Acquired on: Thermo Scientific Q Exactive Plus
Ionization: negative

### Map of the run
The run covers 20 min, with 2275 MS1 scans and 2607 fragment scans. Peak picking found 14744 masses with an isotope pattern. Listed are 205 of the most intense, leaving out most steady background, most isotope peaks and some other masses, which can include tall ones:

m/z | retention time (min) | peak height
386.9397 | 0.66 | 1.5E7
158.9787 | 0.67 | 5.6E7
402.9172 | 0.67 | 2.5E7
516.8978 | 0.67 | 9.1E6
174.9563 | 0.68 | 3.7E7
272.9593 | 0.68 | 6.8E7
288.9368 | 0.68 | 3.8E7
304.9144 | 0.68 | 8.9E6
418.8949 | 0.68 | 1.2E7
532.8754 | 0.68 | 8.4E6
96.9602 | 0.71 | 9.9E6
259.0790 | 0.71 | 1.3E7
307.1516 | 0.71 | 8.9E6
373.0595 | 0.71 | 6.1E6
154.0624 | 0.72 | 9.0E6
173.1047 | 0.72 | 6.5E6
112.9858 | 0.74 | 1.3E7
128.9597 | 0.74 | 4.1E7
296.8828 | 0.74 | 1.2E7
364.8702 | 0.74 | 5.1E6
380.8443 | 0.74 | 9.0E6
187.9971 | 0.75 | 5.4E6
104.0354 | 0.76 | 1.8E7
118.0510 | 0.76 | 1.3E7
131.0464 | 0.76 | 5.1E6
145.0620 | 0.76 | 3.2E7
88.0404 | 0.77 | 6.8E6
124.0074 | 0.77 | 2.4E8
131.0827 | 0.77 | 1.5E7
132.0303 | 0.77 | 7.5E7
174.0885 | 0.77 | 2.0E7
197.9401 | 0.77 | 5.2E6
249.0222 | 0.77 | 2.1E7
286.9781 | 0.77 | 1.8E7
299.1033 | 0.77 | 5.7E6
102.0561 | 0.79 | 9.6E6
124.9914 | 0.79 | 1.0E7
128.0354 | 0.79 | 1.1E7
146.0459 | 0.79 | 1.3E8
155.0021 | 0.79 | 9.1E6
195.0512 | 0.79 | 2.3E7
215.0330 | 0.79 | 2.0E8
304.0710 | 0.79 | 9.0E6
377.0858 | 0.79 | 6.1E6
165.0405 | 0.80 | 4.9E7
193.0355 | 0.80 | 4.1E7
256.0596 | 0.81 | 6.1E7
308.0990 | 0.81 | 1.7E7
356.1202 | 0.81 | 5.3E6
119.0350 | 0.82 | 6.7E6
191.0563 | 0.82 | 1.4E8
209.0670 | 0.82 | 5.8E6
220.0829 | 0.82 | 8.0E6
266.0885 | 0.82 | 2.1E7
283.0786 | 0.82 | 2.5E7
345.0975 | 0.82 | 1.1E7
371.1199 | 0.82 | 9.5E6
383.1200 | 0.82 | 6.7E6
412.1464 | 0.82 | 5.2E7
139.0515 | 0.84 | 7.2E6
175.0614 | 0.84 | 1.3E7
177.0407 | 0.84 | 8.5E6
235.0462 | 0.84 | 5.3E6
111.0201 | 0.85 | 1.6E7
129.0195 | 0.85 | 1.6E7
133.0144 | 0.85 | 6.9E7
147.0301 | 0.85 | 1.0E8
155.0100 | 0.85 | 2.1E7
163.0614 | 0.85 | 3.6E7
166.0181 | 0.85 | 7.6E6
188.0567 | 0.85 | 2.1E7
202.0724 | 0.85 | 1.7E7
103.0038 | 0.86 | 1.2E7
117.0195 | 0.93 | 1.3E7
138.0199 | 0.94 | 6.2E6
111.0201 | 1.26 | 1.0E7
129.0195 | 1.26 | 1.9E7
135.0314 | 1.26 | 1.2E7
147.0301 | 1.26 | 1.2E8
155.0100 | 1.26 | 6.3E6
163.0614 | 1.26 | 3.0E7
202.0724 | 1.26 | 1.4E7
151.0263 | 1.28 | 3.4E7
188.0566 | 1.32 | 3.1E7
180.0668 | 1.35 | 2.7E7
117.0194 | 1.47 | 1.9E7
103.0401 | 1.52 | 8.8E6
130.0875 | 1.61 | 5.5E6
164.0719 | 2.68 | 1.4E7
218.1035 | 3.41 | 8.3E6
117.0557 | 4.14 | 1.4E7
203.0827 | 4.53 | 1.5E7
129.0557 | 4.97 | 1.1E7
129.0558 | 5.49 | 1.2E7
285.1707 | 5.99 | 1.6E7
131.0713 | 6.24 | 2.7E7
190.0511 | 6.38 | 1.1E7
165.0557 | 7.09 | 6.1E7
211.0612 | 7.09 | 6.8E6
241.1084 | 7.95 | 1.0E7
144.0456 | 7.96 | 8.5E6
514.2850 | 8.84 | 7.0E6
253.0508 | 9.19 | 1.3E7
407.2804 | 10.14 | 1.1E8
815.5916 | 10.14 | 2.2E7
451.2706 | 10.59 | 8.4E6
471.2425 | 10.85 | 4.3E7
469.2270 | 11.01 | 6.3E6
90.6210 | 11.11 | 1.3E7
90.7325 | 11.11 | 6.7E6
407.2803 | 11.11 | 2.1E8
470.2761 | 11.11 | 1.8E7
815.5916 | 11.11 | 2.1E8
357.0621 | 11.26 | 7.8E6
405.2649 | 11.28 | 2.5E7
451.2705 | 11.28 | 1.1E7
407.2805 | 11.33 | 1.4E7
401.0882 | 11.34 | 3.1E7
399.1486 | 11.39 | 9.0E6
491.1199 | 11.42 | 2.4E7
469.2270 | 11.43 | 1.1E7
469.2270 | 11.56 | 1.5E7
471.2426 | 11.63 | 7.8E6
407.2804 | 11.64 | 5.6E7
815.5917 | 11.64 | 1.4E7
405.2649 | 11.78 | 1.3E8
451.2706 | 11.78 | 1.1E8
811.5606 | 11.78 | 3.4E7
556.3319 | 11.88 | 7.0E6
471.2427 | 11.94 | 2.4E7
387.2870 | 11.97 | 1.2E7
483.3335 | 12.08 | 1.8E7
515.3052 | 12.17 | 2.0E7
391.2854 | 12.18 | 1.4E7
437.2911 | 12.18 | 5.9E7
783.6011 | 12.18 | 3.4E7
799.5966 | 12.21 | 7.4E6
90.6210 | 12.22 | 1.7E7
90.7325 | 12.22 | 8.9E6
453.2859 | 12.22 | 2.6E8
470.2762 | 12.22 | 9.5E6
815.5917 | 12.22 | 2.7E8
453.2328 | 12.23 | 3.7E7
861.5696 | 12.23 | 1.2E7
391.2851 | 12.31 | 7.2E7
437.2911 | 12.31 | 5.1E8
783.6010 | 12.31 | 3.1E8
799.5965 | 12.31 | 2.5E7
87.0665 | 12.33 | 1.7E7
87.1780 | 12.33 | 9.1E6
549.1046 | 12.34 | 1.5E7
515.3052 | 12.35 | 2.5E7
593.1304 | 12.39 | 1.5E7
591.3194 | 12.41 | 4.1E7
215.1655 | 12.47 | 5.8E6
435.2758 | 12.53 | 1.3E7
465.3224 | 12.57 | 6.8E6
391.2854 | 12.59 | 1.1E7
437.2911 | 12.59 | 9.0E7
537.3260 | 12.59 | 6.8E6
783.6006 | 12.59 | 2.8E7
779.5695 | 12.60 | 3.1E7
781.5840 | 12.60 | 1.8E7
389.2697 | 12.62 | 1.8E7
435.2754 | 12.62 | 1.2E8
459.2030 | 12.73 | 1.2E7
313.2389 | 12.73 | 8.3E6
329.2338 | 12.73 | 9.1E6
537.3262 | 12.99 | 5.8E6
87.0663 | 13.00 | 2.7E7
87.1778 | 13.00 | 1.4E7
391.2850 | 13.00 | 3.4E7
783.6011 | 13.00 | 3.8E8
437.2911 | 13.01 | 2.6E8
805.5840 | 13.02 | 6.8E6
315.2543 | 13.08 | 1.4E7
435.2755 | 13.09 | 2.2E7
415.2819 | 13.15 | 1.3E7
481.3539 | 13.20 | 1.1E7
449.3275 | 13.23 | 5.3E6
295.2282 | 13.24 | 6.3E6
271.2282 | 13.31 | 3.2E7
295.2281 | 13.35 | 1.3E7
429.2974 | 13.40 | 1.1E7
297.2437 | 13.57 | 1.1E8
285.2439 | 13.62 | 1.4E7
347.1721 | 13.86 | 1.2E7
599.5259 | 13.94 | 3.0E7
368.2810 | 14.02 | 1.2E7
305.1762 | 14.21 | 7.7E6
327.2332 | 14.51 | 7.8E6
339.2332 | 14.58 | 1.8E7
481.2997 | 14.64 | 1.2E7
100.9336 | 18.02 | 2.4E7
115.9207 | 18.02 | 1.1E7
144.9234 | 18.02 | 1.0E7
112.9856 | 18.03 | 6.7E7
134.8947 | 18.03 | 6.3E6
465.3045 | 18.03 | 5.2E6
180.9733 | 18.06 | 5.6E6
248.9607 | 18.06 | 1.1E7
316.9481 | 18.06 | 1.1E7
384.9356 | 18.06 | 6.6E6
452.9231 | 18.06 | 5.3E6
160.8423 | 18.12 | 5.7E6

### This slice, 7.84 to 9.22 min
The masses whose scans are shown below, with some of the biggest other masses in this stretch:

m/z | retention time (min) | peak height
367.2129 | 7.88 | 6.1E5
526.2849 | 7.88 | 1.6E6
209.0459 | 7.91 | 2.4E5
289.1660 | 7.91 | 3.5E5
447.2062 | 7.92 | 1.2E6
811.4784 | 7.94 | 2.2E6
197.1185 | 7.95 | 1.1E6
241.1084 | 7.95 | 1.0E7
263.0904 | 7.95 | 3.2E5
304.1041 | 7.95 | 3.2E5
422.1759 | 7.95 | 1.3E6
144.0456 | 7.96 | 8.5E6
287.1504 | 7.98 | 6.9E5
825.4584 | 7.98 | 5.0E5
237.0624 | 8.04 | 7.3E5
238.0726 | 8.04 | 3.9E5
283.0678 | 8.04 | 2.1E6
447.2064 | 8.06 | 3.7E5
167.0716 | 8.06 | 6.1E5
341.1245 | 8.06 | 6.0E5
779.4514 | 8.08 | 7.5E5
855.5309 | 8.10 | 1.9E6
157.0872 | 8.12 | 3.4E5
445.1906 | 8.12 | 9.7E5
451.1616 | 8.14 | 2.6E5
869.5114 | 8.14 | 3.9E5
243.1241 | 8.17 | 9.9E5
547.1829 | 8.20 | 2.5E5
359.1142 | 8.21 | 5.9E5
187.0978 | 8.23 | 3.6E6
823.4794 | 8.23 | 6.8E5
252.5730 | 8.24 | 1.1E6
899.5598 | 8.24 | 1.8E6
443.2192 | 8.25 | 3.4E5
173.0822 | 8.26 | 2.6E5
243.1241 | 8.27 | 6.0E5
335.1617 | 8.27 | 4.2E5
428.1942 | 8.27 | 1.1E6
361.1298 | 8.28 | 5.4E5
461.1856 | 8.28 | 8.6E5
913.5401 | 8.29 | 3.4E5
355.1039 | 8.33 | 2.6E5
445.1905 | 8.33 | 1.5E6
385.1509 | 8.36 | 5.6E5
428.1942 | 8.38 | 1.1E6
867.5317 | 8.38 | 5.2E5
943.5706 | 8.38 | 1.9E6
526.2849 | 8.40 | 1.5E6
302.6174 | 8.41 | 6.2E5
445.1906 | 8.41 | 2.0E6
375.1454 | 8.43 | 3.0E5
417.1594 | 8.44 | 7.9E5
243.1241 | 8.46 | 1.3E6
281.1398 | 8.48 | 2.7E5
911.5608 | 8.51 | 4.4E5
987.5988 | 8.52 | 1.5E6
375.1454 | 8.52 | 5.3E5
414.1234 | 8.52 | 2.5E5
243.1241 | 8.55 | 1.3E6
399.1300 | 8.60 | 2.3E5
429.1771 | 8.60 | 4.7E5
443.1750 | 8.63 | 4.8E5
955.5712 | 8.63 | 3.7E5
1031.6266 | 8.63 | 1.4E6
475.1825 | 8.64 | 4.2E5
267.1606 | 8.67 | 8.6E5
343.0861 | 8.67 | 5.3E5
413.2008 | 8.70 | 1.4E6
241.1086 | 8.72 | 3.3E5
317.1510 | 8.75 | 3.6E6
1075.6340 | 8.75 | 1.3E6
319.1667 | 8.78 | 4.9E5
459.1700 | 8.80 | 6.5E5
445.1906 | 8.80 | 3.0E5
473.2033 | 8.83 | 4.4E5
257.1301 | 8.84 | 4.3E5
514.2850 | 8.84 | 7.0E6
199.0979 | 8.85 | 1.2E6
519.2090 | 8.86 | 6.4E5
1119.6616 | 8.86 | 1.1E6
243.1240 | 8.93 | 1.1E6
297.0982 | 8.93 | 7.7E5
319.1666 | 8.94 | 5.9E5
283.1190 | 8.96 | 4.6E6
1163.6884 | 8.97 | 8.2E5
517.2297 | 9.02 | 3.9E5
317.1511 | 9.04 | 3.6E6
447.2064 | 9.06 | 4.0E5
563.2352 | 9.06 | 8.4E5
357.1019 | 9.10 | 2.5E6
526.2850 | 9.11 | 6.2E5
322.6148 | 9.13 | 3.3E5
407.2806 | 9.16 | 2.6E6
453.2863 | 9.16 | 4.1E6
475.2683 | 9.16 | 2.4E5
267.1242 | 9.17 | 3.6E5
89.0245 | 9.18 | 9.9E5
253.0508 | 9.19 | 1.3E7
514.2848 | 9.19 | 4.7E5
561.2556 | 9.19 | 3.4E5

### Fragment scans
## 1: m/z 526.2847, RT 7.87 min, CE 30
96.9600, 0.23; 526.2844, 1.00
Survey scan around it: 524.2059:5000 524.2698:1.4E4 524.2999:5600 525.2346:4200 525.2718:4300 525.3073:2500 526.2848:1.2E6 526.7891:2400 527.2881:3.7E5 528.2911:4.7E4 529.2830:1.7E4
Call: Likely formula C27H45NO7S ([M-H]-, ion C27H44NO7S-). Confidence 0.81. Likely class: Steroids and steroid derivatives.
Assigned peaks: m/z 526.2844 C27H44NO7S- (precursor); m/z 96.9600 HO4S-

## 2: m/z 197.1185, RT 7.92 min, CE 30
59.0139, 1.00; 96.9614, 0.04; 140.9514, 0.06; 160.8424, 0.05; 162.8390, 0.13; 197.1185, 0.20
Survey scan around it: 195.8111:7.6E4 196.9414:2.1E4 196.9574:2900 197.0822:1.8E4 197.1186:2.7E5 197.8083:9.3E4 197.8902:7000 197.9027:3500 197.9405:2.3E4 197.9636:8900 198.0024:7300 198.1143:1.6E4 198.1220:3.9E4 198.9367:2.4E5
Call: The ion is C11H17O3-. May be an in-source fragment. Confidence 0.98.
Assigned peaks: m/z 197.1185 C11H17O3- (precursor); m/z 59.0139 C2H3O2-

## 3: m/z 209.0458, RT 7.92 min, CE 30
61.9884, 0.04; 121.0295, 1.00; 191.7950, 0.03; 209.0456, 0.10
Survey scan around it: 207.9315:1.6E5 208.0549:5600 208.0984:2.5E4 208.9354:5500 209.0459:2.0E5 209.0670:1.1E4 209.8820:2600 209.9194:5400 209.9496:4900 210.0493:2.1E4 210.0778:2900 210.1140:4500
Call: The ion is C10H9O5-. Confidence 0.97.
Assigned peaks: m/z 209.0456 C10H9O5- (precursor); m/z 121.0295 C7H5O2-

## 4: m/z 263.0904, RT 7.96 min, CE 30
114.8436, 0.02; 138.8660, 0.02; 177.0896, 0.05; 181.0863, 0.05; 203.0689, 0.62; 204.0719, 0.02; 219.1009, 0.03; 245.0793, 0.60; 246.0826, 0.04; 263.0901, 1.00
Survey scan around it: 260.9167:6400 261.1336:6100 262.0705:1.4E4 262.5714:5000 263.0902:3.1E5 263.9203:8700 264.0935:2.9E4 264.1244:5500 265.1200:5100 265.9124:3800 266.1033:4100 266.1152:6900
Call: Likely formula C12H18O5 ([M+Na-2H]-, ion C12H16NaO5-). Another ion of the same compound would help confirm this. Confidence 0.92.
Assigned peaks: m/z 263.0901 C12H16NaO5- (precursor); m/z 245.0793 C12H14NaO4-; m/z 219.1009 C11H16NaO3-; m/z 203.0689 C10H12NaO3-; m/z 181.0863 C10H13O3-; m/z 177.0896 C9H14NaO2-

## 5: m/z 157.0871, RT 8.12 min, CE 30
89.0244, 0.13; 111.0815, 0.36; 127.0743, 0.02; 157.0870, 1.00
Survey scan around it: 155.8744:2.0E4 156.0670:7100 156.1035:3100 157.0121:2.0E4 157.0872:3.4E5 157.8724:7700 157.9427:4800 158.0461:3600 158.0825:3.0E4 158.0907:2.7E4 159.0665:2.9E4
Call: The ion is C8H13O3-. Confidence 0.99.
Assigned peaks: m/z 157.0870 C8H13O3- (precursor); m/z 111.0815 C7H11O-; m/z 89.0244 C3H5O3-

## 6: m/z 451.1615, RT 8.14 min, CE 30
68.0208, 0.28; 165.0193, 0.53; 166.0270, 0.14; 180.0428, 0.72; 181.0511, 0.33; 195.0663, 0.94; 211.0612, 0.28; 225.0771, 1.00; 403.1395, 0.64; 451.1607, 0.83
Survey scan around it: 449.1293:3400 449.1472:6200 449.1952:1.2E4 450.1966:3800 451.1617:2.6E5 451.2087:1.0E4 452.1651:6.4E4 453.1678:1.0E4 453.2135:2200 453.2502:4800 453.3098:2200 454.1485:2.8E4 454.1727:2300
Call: The ion is C22H27O10-. Confidence 1.00.
Assigned peaks: m/z 451.1607 C22H27O10- (precursor); m/z 403.1395 C21H23O8-; m/z 225.0771 C11H13O5-; m/z 211.0612 C10H11O5-; m/z 195.0663 C10H11O4-; m/z 181.0511 C9H9O4-; m/z 180.0428 C9H8O4-•; m/z 166.0270 C8H6O4-•; m/z 165.0193 C8H5O4-

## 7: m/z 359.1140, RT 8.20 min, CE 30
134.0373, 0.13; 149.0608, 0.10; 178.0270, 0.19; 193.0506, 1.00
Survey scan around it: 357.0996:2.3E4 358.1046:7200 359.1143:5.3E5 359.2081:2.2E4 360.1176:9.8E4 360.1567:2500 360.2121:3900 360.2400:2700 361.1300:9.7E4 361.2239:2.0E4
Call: Likely formula C19H20O7 ([M-H]-, ion C19H19O7-). Confidence 0.93.
Assigned peaks: m/z 193.0506 C10H9O4-; m/z 178.0270 C9H6O4-•; m/z 149.0608 C9H9O2-; m/z 134.0373 C8H6O2-•

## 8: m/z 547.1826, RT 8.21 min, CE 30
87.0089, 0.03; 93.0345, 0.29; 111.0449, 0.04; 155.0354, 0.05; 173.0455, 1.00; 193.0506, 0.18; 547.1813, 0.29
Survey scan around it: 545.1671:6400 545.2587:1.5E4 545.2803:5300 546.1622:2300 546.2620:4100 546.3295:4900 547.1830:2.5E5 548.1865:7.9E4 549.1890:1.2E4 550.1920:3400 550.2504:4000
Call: Likely formula C27H32O12 ([M-H]-, ion C27H31O12-). Confidence 0.98.
Assigned peaks: m/z 547.1813 C27H31O12- (precursor); m/z 193.0506 C10H9O4-; m/z 173.0455 C7H9O5-; m/z 155.0354 C7H7O4-; m/z 93.0345 C6H5O-

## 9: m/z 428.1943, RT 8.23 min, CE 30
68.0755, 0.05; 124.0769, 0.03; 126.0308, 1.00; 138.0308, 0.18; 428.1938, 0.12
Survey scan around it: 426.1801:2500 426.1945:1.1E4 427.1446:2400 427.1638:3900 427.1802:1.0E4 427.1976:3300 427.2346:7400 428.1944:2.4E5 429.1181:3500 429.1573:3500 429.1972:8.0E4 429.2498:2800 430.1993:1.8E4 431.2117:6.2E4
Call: Best ion formula, uncertain: C21H26N5O5-. Confidence 0.68.
Assigned peaks: m/z 428.1938 C21H26N5O5- (precursor); m/z 138.0308 C5H4N3O2-; m/z 126.0308 C4H4N3O2-

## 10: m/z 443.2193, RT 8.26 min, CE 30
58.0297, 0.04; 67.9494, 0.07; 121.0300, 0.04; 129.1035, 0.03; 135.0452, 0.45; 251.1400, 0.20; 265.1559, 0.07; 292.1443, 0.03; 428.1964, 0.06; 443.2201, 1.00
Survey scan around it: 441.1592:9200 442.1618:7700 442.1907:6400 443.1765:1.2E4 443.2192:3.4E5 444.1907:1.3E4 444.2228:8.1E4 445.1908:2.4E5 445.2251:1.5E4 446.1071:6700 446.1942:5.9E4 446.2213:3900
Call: [M-H]- of C24H32N2O6; a weak lead is JBIR-94, COc1cc(CCC(=O)NCCCCNC(=O)CCc2ccc(O)c(OC)c2)ccc1O or something close to it. Confidence 0.52.
Assigned peaks: m/z 443.2201 C24H31N2O6- (precursor); m/z 428.1964 C23H28N2O6-•; m/z 265.1559 C14H21N2O3-; m/z 251.1400 C13H19N2O3-; m/z 135.0452 C8H7O2-; m/z 129.1035 C6H13N2O-; m/z 121.0300 C7H5O2-; m/z 58.0297 C2H4NO-
Structure candidates for C24H32N2O6 [M-H]-, most likely first: JBIR-94, COc1cc(CCC(=O)NCCCCNC(=O)CCc2ccc(O)c(OC)c2)ccc1O (41%); COc1ccc(CCC(=O)NCCCCNC(=O)CCc2ccc(OC)c(O)c2)cc1O (in silico) (4%); something else (55%)

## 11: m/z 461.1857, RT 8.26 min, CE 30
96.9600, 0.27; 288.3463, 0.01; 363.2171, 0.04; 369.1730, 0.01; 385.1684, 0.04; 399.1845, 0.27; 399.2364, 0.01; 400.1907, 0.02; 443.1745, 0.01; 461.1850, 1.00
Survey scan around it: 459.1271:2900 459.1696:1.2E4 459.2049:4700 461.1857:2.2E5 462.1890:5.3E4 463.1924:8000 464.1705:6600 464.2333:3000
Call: Likely formula C21H34O9S ([M-H]-, ion C21H33O9S-). Confidence 0.94. Likely class: Steroids and steroid derivatives.
Assigned peaks: m/z 461.1850 C21H33O9S- (precursor); m/z 443.1745 C21H31O8S-; m/z 399.1845 C20H31O6S-; m/z 385.1684 C19H29O6S-; m/z 369.1730 C19H29O5S-; m/z 363.2171 C21H31O5-; m/z 96.9600 HO4S-

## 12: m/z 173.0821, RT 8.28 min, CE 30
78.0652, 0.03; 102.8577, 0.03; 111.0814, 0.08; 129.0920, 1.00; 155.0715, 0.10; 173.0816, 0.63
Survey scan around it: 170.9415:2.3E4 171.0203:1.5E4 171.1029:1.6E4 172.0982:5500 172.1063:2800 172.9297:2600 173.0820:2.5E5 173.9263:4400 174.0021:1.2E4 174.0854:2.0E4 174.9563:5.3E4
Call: Likely formula C8H14O4 ([M-H]-, ion C8H13O4-). Confidence 0.99.
Assigned peaks: m/z 173.0816 C8H13O4- (precursor); m/z 155.0715 C8H11O3-; m/z 129.0920 C7H13O2-; m/z 111.0814 C7H11O-
Structure candidates for C8H14O4 [M-H]-, most likely first: 2-Propylglutaric acid, CCCC(CCC(=O)O)C(=O)O (14%); something else (86%)

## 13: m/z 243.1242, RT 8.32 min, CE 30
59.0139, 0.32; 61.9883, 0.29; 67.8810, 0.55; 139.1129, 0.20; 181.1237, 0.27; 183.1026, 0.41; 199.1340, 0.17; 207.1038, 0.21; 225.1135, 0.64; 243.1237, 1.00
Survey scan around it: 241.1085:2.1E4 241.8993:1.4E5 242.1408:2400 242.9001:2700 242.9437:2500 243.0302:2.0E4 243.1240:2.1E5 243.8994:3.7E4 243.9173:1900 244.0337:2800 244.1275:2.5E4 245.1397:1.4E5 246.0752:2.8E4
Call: The ion is C12H19O5-. Confidence 1.00.
Assigned peaks: m/z 243.1237 C12H19O5- (precursor); m/z 225.1135 C12H17O4-; m/z 199.1340 C11H19O3-; m/z 183.1026 C10H15O3-; m/z 181.1237 C11H17O2-; m/z 139.1129 C9H15O-; m/z 59.0139 C2H3O2-

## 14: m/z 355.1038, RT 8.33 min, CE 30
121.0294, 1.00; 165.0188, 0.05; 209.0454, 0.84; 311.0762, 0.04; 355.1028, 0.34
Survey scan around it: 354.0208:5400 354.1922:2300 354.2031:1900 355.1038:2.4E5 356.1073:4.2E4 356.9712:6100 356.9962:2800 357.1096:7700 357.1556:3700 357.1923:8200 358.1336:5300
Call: Likely formula C16H20O9 ([M-H]-, ion C16H19O9-). Confidence 0.94. Likely class: Benzene and substituted derivatives.
Assigned peaks: m/z 355.1028 C16H19O9- (precursor); m/z 311.0762 C14H15O8-; m/z 209.0454 C10H9O5-; m/z 165.0188 C8H5O4-; m/z 121.0294 C7H5O2-
Structure candidates for C16H20O9 [M-H]-, most likely first: O=C(O)COCCOCCOC(=O)c1ccc(C(=O)OCCO)cc1 (in silico) (14%); something else (86%)

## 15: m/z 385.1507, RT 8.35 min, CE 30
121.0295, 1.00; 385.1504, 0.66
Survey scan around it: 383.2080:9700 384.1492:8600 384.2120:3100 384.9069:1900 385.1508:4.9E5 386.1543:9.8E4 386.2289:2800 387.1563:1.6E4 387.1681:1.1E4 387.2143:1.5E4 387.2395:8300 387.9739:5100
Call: Likely formula C18H26O9 ([M-H]-, ion C18H25O9-). Confidence 0.96. Likely class: Benzene and substituted derivatives.
Assigned peaks: m/z 385.1504 C18H25O9- (precursor); m/z 121.0295 C7H5O2-
Structure candidates for C18H26O9 [M-H]-, most likely first: O=C(O)c1ccc(C(=O)OCCOCCOCCOCCOCCO)cc1 (in silico) (11%); O=C(O)c1ccccc1C(=O)OCCOCCOCCOCCOCCO (in silico) (7%); O=C(OCCOCCO)c1ccccc1C(=O)OCCOCCOCCO (3%); something else (79%)

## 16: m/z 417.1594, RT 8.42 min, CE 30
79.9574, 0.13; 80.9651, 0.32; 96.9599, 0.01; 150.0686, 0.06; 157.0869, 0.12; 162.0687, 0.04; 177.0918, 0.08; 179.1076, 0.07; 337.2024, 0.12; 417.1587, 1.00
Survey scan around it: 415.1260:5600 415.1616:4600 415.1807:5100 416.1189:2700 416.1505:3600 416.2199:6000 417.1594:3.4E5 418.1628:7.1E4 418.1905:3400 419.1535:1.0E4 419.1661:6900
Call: Likely formula C19H30O8S ([M-H]-, ion C19H29O8S-). Confidence 0.89.
Assigned peaks: m/z 417.1587 C19H29O8S- (precursor); m/z 337.2024 C19H29O5-; m/z 179.1076 C11H15O2-; m/z 177.0918 C11H13O2-; m/z 162.0687 C10H10O2-•; m/z 157.0869 C8H13O3-; m/z 150.0686 C9H10O2-•; m/z 96.9599 HO4S-; m/z 80.9651 HO3S-

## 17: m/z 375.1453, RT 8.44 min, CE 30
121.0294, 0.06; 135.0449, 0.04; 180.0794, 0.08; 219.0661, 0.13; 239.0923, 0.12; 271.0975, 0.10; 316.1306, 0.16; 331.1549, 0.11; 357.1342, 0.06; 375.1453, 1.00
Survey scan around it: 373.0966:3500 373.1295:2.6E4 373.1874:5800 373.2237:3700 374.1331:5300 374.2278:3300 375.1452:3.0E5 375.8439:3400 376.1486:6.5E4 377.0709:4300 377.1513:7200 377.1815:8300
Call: The ion is C20H23O7-. Confidence 1.00.
Assigned peaks: m/z 375.1453 C20H23O7- (precursor); m/z 357.1342 C20H21O6-; m/z 331.1549 C19H23O5-; m/z 316.1306 C18H20O5-•; m/z 271.0975 C16H15O4-; m/z 239.0923 C12H15O5-; m/z 219.0661 C12H11O4-; m/z 180.0794 C10H12O3-•; m/z 135.0449 C8H7O2-; m/z 121.0294 C7H5O2-

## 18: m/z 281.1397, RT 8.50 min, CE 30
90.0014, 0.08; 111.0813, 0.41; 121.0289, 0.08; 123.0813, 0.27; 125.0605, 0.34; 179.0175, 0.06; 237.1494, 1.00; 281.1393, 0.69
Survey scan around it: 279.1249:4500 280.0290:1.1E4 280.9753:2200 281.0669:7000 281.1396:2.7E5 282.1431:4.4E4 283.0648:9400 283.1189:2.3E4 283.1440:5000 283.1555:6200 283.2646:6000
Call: Likely formula C15H22O5 ([M-H]-, ion C15H21O5-). Confidence 0.77.
Assigned peaks: m/z 281.1393 C15H21O5- (precursor); m/z 237.1494 C14H21O3-; m/z 125.0605 C7H9O2-; m/z 123.0813 C8H11O-; m/z 121.0289 C7H5O2-; m/z 111.0813 C7H11O-

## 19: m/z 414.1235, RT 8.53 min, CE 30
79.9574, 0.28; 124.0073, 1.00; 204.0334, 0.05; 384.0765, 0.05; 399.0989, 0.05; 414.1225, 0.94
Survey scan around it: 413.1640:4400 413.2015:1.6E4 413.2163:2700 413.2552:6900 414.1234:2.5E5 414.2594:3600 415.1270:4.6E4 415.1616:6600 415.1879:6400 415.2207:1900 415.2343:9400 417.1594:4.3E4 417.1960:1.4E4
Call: Likely formula C18H25NO8S ([M-H]-, ion C18H24NO8S-). Confidence 0.95.
Assigned peaks: m/z 414.1225 C18H24NO8S- (precursor); m/z 384.0765 C16H18NO8S-; m/z 204.0334 C7H10NO4S-; m/z 124.0073 C2H6NO3S-

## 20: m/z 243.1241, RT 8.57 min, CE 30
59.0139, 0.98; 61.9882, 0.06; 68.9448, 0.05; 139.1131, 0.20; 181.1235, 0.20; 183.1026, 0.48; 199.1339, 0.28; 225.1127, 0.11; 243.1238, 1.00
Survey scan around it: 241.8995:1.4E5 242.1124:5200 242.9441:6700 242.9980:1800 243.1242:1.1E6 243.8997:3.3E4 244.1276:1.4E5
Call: The ion is C12H19O5-. Confidence 1.00.
Assigned peaks: m/z 243.1238 C12H19O5- (precursor); m/z 225.1127 C12H17O4-; m/z 199.1339 C11H19O3-; m/z 183.1026 C10H15O3-; m/z 181.1235 C11H17O2-; m/z 139.1131 C9H15O-; m/z 59.0139 C2H3O2-

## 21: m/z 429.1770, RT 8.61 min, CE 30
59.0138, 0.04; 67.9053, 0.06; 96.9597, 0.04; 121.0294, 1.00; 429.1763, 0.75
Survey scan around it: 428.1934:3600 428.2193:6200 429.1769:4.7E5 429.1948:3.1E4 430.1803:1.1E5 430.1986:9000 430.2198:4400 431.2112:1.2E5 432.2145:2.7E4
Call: Likely formula C20H30O10 ([M-H]-, ion C20H29O10-). Confidence 0.97. Likely class: Benzene and substituted derivatives.
Assigned peaks: m/z 429.1763 C20H29O10- (precursor); m/z 121.0294 C7H5O2-
Structure candidates for C20H30O10 [M-H]-, most likely first: O=C(O)c1ccc(C(=O)OCCOCCOCCOCCOCCOCCO)cc1 (in silico) (15%); O=C(O)c1cccc(C(=O)OCCOCCOCCOCCOCCOCCO)c1 (in silico) (3%); something else (82%)

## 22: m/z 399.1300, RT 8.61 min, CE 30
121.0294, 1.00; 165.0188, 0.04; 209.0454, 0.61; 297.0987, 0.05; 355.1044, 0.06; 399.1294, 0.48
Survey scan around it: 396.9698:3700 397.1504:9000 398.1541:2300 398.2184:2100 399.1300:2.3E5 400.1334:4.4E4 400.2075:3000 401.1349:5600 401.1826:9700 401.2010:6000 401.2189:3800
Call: Likely formula C18H24O10 ([M-H]-, ion C18H23O10-). Confidence 0.96. Likely class: Benzene and substituted derivatives.
Assigned peaks: m/z 399.1294 C18H23O10- (precursor); m/z 355.1044 C16H19O9-; m/z 297.0987 C14H17O7-; m/z 209.0454 C10H9O5-; m/z 165.0188 C8H5O4-; m/z 121.0294 C7H5O2-
Structure candidates for C18H24O10 [M-H]-, most likely first: O=C(O)COCCOCCOCCOC(=O)c1ccc(C(=O)OCCO)cc1 (in silico) (17%); something else (83%)

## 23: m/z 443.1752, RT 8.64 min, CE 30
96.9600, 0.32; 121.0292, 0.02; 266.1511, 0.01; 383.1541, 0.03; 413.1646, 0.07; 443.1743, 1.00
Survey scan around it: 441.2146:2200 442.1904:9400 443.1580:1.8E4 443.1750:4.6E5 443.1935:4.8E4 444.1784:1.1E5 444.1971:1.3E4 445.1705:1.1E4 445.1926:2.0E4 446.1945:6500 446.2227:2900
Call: Likely formula C21H32O8S ([M-H]-, ion C21H31O8S-). Confidence 0.97. Likely class: Steroids and steroid derivatives.
Assigned peaks: m/z 443.1743 C21H31O8S- (precursor); m/z 413.1646 C20H29O7S-; m/z 383.1541 C19H27O6S-; m/z 121.0292 C7H5O2-; m/z 96.9600 HO4S-
Structure candidates for C21H32O8S [M-H]-, most likely first: CC12CCC(OS(=O)(=O)O)CC1=CCC1C2C(O)CC2(C)C1CCC2(O)C(=O)CO (in silico) (13%); something else (87%)

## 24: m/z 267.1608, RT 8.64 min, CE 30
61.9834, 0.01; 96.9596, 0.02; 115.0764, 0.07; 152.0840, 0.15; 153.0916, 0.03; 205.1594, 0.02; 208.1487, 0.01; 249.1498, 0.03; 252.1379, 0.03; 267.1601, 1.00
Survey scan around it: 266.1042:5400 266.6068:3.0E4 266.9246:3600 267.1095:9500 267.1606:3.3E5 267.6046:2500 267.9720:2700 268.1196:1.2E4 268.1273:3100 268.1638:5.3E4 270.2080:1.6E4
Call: Likely formula C15H24O4 ([M-H]-, ion C15H23O4-). Confidence 0.99. Likely class: Prenol lipids.
Assigned peaks: m/z 267.1601 C15H23O4- (precursor); m/z 249.1498 C15H21O3-; m/z 205.1594 C14H21O-; m/z 153.0916 C9H13O2-; m/z 152.0840 C9H12O2-•; m/z 115.0764 C6H11O2-
Structure candidates for C15H24O4 [M-H]-, most likely first: CC1=CC(=O)CC(C)(C)C1(O)CCC(C)CC(=O)O (43%); something else (57%)

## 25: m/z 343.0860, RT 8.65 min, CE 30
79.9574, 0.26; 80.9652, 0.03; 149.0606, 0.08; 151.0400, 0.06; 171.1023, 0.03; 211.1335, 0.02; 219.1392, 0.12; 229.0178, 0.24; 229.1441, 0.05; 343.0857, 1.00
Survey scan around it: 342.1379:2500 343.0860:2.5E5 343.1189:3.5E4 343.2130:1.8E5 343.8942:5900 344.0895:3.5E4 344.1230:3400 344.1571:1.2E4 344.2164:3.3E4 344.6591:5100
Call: Likely formula C15H20O7S ([M-H]-, ion C15H19O7S-). Confidence 0.86.
Assigned peaks: m/z 343.0857 C15H19O7S- (precursor); m/z 229.0178 C9H9O5S-; m/z 219.1392 C14H19O2-; m/z 211.1335 C12H19O3-; m/z 171.1023 C9H15O3-; m/z 151.0400 C8H7O3-; m/z 149.0606 C9H9O2-; m/z 80.9652 HO3S-
Structure candidates for C15H20O7S [M-H]-, most likely first: gamma-CEHC sulfate, Cc1c(OS(=O)(=O)O)cc2c(c1C)OC(C)(CCC(=O)O)CC2 (21%); something else (79%)

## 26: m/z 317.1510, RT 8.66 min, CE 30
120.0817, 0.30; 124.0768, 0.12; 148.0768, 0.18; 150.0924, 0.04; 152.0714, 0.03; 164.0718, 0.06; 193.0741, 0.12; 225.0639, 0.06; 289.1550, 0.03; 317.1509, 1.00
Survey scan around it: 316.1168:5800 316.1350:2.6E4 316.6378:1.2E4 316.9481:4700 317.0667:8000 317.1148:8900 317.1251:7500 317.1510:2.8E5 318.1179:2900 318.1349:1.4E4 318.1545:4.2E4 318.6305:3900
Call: Best ion formula, uncertain: C17H21N2O4-. Confidence 0.90.
Assigned peaks: m/z 317.1509 C17H21N2O4- (precursor); m/z 289.1550 C16H21N2O3-; m/z 193.0741 C10H11NO3-•; m/z 164.0718 C9H10NO2-; m/z 152.0714 C8H10NO2-; m/z 150.0924 C9H12NO-; m/z 148.0768 C9H10NO-; m/z 124.0768 C7H10NO-; m/z 120.0817 C8H10N-

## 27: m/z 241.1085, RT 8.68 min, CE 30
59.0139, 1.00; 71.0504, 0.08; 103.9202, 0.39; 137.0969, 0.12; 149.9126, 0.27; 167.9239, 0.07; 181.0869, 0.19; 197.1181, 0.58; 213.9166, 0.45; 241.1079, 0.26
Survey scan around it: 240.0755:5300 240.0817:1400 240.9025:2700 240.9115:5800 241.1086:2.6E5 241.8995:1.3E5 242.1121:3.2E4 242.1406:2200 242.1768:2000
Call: The ion is C12H17O5-. Confidence 1.00.
Assigned peaks: m/z 241.1079 C12H17O5- (precursor); m/z 197.1181 C11H17O3-; m/z 181.0869 C10H13O3-; m/z 137.0969 C9H13O-; m/z 71.0504 C4H7O-; m/z 59.0139 C2H3O2-

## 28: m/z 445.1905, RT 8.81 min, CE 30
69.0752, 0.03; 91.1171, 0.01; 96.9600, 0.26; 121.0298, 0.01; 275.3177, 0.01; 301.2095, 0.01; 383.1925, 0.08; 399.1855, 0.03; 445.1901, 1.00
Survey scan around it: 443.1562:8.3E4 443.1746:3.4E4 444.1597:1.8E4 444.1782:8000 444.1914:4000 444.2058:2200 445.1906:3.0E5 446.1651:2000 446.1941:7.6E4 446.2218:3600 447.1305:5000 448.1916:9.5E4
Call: The ion is C21H33O8S-. Confidence 0.96.
Assigned peaks: m/z 445.1901 C21H33O8S- (precursor); m/z 399.1855 C20H31O6S-; m/z 121.0298 C7H5O2-; m/z 96.9600 HO4S-

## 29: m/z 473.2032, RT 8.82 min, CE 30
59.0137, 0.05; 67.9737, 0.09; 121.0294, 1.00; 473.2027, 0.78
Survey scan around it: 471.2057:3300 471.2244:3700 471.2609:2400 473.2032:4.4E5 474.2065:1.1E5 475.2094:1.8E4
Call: Best ion formula, uncertain: C22H33O11-. Confidence 0.59.
Assigned peaks: m/z 473.2027 C22H33O11- (precursor); m/z 121.0294 C7H5O2-; m/z 59.0137 C2H3O2-
Structure candidates for C22H34O11 [M-H]-, most likely first: O=C(O)c1ccc(C(=O)OCCOCCOCCOCCOCCOCCOCCO)cc1 (in silico) (8%); O=C(O)c1ccccc1C(=O)OCCOCCOCCOCCOCCOCCOCCO (in silico) (3%); O=C(O)c1cccc(C(=O)OCCOCCOCCOCCOCCOCCOCCO)c1 (in silico) (3%); something else (86%)

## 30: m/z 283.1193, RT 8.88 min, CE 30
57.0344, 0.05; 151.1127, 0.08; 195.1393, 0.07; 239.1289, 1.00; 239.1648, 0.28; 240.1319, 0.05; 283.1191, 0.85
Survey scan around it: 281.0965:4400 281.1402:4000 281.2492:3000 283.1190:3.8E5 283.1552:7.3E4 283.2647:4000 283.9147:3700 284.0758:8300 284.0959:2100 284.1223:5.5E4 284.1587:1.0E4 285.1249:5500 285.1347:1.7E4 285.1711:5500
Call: Likely formula C14H20O6 ([M-H]-, ion C14H19O6-). Confidence 0.96.
Assigned peaks: m/z 283.1191 C14H19O6- (precursor); m/z 239.1289 C13H19O4-; m/z 195.1393 C12H19O2-; m/z 151.1127 C10H15O-; m/z 57.0344 C3H5O-
Structure candidates for C14H20O6 [M-H]-, most likely first: Cc1c(CCCC(C)O)oc(CCC(=O)O)c1C(=O)O (19%); CC1OC1C1(C(=O)O)CCCCC1(C(=O)O)C1OC1C (5%); something else (76%)

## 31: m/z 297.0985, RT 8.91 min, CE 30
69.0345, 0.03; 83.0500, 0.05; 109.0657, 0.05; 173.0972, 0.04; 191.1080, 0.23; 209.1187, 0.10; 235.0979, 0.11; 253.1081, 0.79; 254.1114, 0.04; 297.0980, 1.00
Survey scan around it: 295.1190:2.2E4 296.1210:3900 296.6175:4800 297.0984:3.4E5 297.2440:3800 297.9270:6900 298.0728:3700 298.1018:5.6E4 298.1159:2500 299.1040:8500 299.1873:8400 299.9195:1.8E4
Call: Likely formula C14H18O7 ([M-H]-, ion C14H17O7-). Confidence 0.98.
Assigned peaks: m/z 297.0980 C14H17O7- (precursor); m/z 253.1081 C13H17O5-; m/z 235.0979 C13H15O4-; m/z 209.1187 C12H17O3-; m/z 191.1080 C12H15O2-; m/z 173.0972 C12H13O-; m/z 109.0657 C7H9O-; m/z 83.0500 C5H7O-

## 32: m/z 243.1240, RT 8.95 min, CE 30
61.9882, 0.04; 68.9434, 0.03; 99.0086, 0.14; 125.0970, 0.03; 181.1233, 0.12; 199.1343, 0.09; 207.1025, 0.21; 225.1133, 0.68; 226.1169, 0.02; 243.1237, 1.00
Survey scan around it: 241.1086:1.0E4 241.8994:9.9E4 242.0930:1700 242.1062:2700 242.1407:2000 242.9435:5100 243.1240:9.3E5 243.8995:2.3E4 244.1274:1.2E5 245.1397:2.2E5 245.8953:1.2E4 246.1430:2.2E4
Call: 4-Oxododecanedioic acid, C12H20O5, [M-H]-, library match (level 2). SMILES O=C(O)CCCCCCCC(=O)CCC(=O)O. Belongs to Organic acids and derivatives > Keto acids and derivatives.
Assigned peaks: m/z 243.1237 C12H19O5- (precursor); m/z 225.1133 C12H17O4-; m/z 207.1025 C12H15O3-; m/z 199.1343 C11H19O3-; m/z 181.1233 C11H17O2-; m/z 125.0970 C8H13O-; m/z 99.0086 C4H3O3- (*C(=O)CCC(=O)O)

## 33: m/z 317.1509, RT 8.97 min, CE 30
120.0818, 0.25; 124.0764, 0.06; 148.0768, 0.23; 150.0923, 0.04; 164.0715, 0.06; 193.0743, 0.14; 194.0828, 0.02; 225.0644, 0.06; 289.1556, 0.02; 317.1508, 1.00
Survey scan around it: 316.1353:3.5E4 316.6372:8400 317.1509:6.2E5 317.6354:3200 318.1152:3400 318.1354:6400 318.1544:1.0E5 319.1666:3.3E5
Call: Best ion formula, uncertain: C17H21N2O4-. Confidence 0.90.
Assigned peaks: m/z 317.1508 C17H21N2O4- (precursor); m/z 289.1556 C16H21N2O3-; m/z 194.0828 C10H12NO3-; m/z 193.0743 C10H11NO3-•; m/z 164.0715 C9H10NO2-; m/z 150.0923 C9H12NO-; m/z 148.0768 C9H10NO-; m/z 124.0764 C7H10NO-; m/z 120.0818 C8H10N-

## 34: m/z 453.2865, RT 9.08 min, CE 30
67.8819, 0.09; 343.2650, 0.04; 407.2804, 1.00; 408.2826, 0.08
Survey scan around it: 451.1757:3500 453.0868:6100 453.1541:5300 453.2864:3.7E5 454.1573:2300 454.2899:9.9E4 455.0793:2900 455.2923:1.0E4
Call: The ion is C25H41O7-. Confidence 0.99. Likely class: Steroids and steroid derivatives.
Assigned peaks: m/z 407.2804 C24H39O5-

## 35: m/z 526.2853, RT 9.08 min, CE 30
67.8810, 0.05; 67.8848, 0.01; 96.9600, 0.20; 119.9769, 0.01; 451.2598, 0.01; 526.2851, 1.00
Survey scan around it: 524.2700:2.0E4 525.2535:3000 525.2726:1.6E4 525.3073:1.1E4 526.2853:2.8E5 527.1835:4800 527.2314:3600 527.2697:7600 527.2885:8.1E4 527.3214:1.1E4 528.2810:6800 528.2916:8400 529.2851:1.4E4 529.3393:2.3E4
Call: Best ion formula, uncertain: C27H44NO7S-. Confidence 0.63. Likely class: Steroids and steroid derivatives.
Assigned peaks: m/z 526.2851 C27H44NO7S- (precursor); m/z 96.9600 HO4S-

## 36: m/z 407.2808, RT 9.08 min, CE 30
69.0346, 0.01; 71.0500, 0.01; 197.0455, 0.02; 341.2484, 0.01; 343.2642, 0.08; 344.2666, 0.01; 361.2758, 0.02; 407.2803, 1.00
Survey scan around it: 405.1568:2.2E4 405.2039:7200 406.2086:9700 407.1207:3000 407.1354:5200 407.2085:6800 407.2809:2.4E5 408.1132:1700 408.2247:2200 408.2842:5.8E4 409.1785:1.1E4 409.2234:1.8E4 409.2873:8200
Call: The ion is C24H39O5-. Confidence 1.00. Likely class: Steroids and steroid derivatives.
Assigned peaks: m/z 407.2803 C24H39O5- (precursor); m/z 343.2642 C23H35O2-; m/z 341.2484 C23H33O2-; m/z 197.0455 C9H9O5-; m/z 71.0500 C4H7O-; m/z 69.0346 C4H5O-

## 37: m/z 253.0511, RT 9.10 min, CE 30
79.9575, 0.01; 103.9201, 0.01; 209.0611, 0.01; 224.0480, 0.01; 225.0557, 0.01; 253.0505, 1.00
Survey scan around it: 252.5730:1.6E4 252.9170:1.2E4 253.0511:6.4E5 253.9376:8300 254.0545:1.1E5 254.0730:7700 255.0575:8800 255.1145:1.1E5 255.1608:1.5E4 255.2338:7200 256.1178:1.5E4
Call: Likely formula C15H10O4 ([M-H]-, ion C15H9O4-). Confidence 1.00.
Assigned peaks: m/z 253.0505 C15H9O4- (precursor); m/z 225.0557 C14H9O3-; m/z 224.0480 C14H8O3-•; m/z 209.0611 C14H9O2-
Structure candidates for C15H10O4 [M-H]-, most likely first: Daidzein, O=c1c(-c2ccc(O)cc2)coc2cc(O)ccc12 (17%); rubiadin, Cc1c(O)cc2c(c1O)C(=O)c1ccccc1C2=O (8%); 1,3-dihydroxy-6-methylanthracene-9,10-dione, Cc1ccc2c(c1)C(=O)c1cc(O)cc(O)c1C2=O (3%); 2,4-dihydroxy-1-methylanthracene-9,10-dione, Cc1c(O)cc(O)c2c1C(=O)c1ccccc1C2=O (3%); something else (69%)

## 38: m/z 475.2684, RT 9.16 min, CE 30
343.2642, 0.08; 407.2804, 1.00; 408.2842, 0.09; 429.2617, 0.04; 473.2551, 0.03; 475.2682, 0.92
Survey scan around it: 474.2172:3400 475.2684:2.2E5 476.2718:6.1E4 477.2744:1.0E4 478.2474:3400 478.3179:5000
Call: The ion is C25H40NaO7-. Another ion of the same compound would help confirm this. Confidence 0.97.
Assigned peaks: m/z 475.2682 C25H40NaO7- (precursor); m/z 429.2617 C24H38NaO5-; m/z 407.2804 C24H39O5-; m/z 343.2642 C23H35O2-

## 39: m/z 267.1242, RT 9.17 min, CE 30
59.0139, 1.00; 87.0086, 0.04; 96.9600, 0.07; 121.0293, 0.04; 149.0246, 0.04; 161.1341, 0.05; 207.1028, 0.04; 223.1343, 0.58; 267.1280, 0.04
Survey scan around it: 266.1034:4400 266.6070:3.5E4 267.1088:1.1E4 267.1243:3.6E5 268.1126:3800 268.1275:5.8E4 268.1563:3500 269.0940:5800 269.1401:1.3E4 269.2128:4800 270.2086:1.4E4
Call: Likely formula C14H20O5 ([M-H]-, ion C14H19O5-). Confidence 0.97.
Assigned peaks: m/z 223.1343 C13H19O3-; m/z 207.1028 C12H15O3-; m/z 161.1341 C12H17-; m/z 149.0246 C8H5O3-; m/z 121.0293 C7H5O2-; m/z 87.0086 C3H3O3-; m/z 59.0139 C2H3O2-

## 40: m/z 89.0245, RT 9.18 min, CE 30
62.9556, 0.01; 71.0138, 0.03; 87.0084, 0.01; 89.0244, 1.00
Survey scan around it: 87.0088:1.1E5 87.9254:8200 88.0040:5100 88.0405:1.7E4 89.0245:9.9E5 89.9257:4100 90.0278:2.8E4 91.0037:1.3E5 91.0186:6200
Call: The ion is C3H5O3-. May be an in-source fragment. Confidence 0.99.
Assigned peaks: m/z 89.0244 C3H5O3- (precursor); m/z 71.0138 C3H3O2-

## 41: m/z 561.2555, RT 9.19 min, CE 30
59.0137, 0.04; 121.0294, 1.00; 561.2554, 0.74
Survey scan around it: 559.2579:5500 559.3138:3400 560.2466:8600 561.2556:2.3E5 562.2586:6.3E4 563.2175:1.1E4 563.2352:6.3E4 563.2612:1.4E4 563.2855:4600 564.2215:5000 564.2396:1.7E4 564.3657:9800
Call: Level 4: C26H41O13-.
Assigned peaks: m/z 561.2554 C26H41O13- (precursor); m/z 121.0294 C7H5O2-; m/z 59.0137 C2H3O2-

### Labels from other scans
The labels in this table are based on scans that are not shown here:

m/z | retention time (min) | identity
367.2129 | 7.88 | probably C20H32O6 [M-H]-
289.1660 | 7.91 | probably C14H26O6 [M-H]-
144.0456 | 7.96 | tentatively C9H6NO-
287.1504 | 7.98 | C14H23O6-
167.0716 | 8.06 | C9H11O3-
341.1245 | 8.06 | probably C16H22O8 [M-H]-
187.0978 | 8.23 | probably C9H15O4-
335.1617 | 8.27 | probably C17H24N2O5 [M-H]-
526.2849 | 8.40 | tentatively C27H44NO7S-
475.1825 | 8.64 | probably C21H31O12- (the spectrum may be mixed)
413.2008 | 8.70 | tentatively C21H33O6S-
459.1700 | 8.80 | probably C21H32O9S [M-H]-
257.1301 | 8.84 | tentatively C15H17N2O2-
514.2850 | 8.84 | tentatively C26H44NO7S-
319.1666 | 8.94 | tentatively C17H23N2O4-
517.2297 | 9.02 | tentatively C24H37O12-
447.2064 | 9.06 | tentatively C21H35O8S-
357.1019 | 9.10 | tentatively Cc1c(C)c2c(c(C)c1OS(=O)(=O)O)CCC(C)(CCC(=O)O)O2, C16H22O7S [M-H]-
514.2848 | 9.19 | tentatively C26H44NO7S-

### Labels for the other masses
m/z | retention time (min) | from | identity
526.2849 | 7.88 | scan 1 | probably C27H45NO7S [M-H]-
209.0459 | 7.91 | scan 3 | C10H9O5-
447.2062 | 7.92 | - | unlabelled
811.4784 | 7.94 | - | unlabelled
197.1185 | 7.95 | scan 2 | probably C11H17O3-
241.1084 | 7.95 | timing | probably [M-H]- of the molecule that gives 263.0904 (C12H18O5)
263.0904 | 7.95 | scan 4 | probably C12H18O5 [M+Na-2H]-
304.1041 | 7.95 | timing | probably [M+NO3]- of the molecule that gives 263.0904 (C12H18O5)
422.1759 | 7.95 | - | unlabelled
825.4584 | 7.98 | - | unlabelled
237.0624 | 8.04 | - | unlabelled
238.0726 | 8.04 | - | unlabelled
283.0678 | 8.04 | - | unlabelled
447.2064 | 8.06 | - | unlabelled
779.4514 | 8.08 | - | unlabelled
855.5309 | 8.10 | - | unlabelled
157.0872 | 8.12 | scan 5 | C8H13O3-
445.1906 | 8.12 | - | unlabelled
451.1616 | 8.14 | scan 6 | C22H27O10-
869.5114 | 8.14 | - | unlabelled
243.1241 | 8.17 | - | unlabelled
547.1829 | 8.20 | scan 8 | probably C27H32O12 [M-H]-
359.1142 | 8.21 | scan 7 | probably C19H20O7 [M-H]-
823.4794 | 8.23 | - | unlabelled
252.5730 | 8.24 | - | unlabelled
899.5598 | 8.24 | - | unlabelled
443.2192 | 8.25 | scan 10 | tentatively JBIR-94 or an isomer, C24H32N2O6 [M-H]-
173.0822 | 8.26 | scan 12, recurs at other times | probably C8H14O4 [M-H]- (perhaps background, or a peak's tail)
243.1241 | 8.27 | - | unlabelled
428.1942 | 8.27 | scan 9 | tentatively C21H26N5O5-
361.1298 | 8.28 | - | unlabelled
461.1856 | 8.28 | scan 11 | probably C21H34O9S [M-H]-
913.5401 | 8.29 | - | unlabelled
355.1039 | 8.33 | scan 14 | probably C16H20O9 [M-H]-
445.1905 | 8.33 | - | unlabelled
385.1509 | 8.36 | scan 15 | probably C18H26O9 [M-H]-
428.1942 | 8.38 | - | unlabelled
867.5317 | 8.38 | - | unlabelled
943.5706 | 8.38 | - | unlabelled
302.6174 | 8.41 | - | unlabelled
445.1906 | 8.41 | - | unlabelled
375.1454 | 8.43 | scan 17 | C20H23O7-
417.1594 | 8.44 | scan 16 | probably C19H30O8S [M-H]-
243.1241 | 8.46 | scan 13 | C12H19O5-
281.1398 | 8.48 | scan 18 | probably C15H22O5 [M-H]-
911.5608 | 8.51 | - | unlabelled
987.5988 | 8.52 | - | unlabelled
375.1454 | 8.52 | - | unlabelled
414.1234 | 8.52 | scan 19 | probably C18H25NO8S [M-H]-
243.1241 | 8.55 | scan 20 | C12H19O5-
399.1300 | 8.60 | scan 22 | probably C18H24O10 [M-H]-
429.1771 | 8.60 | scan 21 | probably C20H30O10 [M-H]-
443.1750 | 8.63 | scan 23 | probably C21H32O8S [M-H]-
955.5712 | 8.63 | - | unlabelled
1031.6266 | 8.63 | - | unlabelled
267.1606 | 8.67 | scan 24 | probably C15H24O4 [M-H]-
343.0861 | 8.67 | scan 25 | probably C15H20O7S [M-H]-
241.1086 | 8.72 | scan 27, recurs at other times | C12H17O5- (perhaps background, or a peak's tail)
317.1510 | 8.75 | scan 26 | tentatively C17H21N2O4-
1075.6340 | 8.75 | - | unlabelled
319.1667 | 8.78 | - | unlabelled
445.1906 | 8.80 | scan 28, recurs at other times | C21H33O8S- (perhaps background, or a peak's tail)
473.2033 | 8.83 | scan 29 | tentatively C22H33O11-
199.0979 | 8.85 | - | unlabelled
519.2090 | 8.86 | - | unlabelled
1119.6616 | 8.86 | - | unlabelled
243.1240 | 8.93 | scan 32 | putatively 4-Oxododecanedioic acid, C12H20O5 [M-H]-
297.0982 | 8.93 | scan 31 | probably C14H18O7 [M-H]-
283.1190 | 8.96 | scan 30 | probably C14H20O6 [M-H]-
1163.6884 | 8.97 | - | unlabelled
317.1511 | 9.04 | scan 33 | tentatively C17H21N2O4-
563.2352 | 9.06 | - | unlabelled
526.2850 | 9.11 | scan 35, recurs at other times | tentatively C27H44NO7S- (perhaps background, or a peak's tail)
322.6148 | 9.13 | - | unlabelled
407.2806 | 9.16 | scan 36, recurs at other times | C24H39O5- (perhaps background, or a peak's tail)
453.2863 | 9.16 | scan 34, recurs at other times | C25H41O7- (perhaps background, or a peak's tail)
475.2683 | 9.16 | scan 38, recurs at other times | probably C25H40NaO7- (perhaps background, or a peak's tail)
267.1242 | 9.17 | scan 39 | probably C14H20O5 [M-H]-
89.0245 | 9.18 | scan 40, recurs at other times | C3H5O3- (perhaps background, or a peak's tail)
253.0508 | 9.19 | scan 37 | probably C15H10O4 [M-H]-
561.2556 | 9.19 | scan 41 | C26H41O13-

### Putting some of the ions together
- At 7.95 min, 3 masses probably come from one molecule, C12H18O5: 263.0904 [M+Na-2H]-, 241.1084 [M-H]- and 304.1041 [M+NO3]-.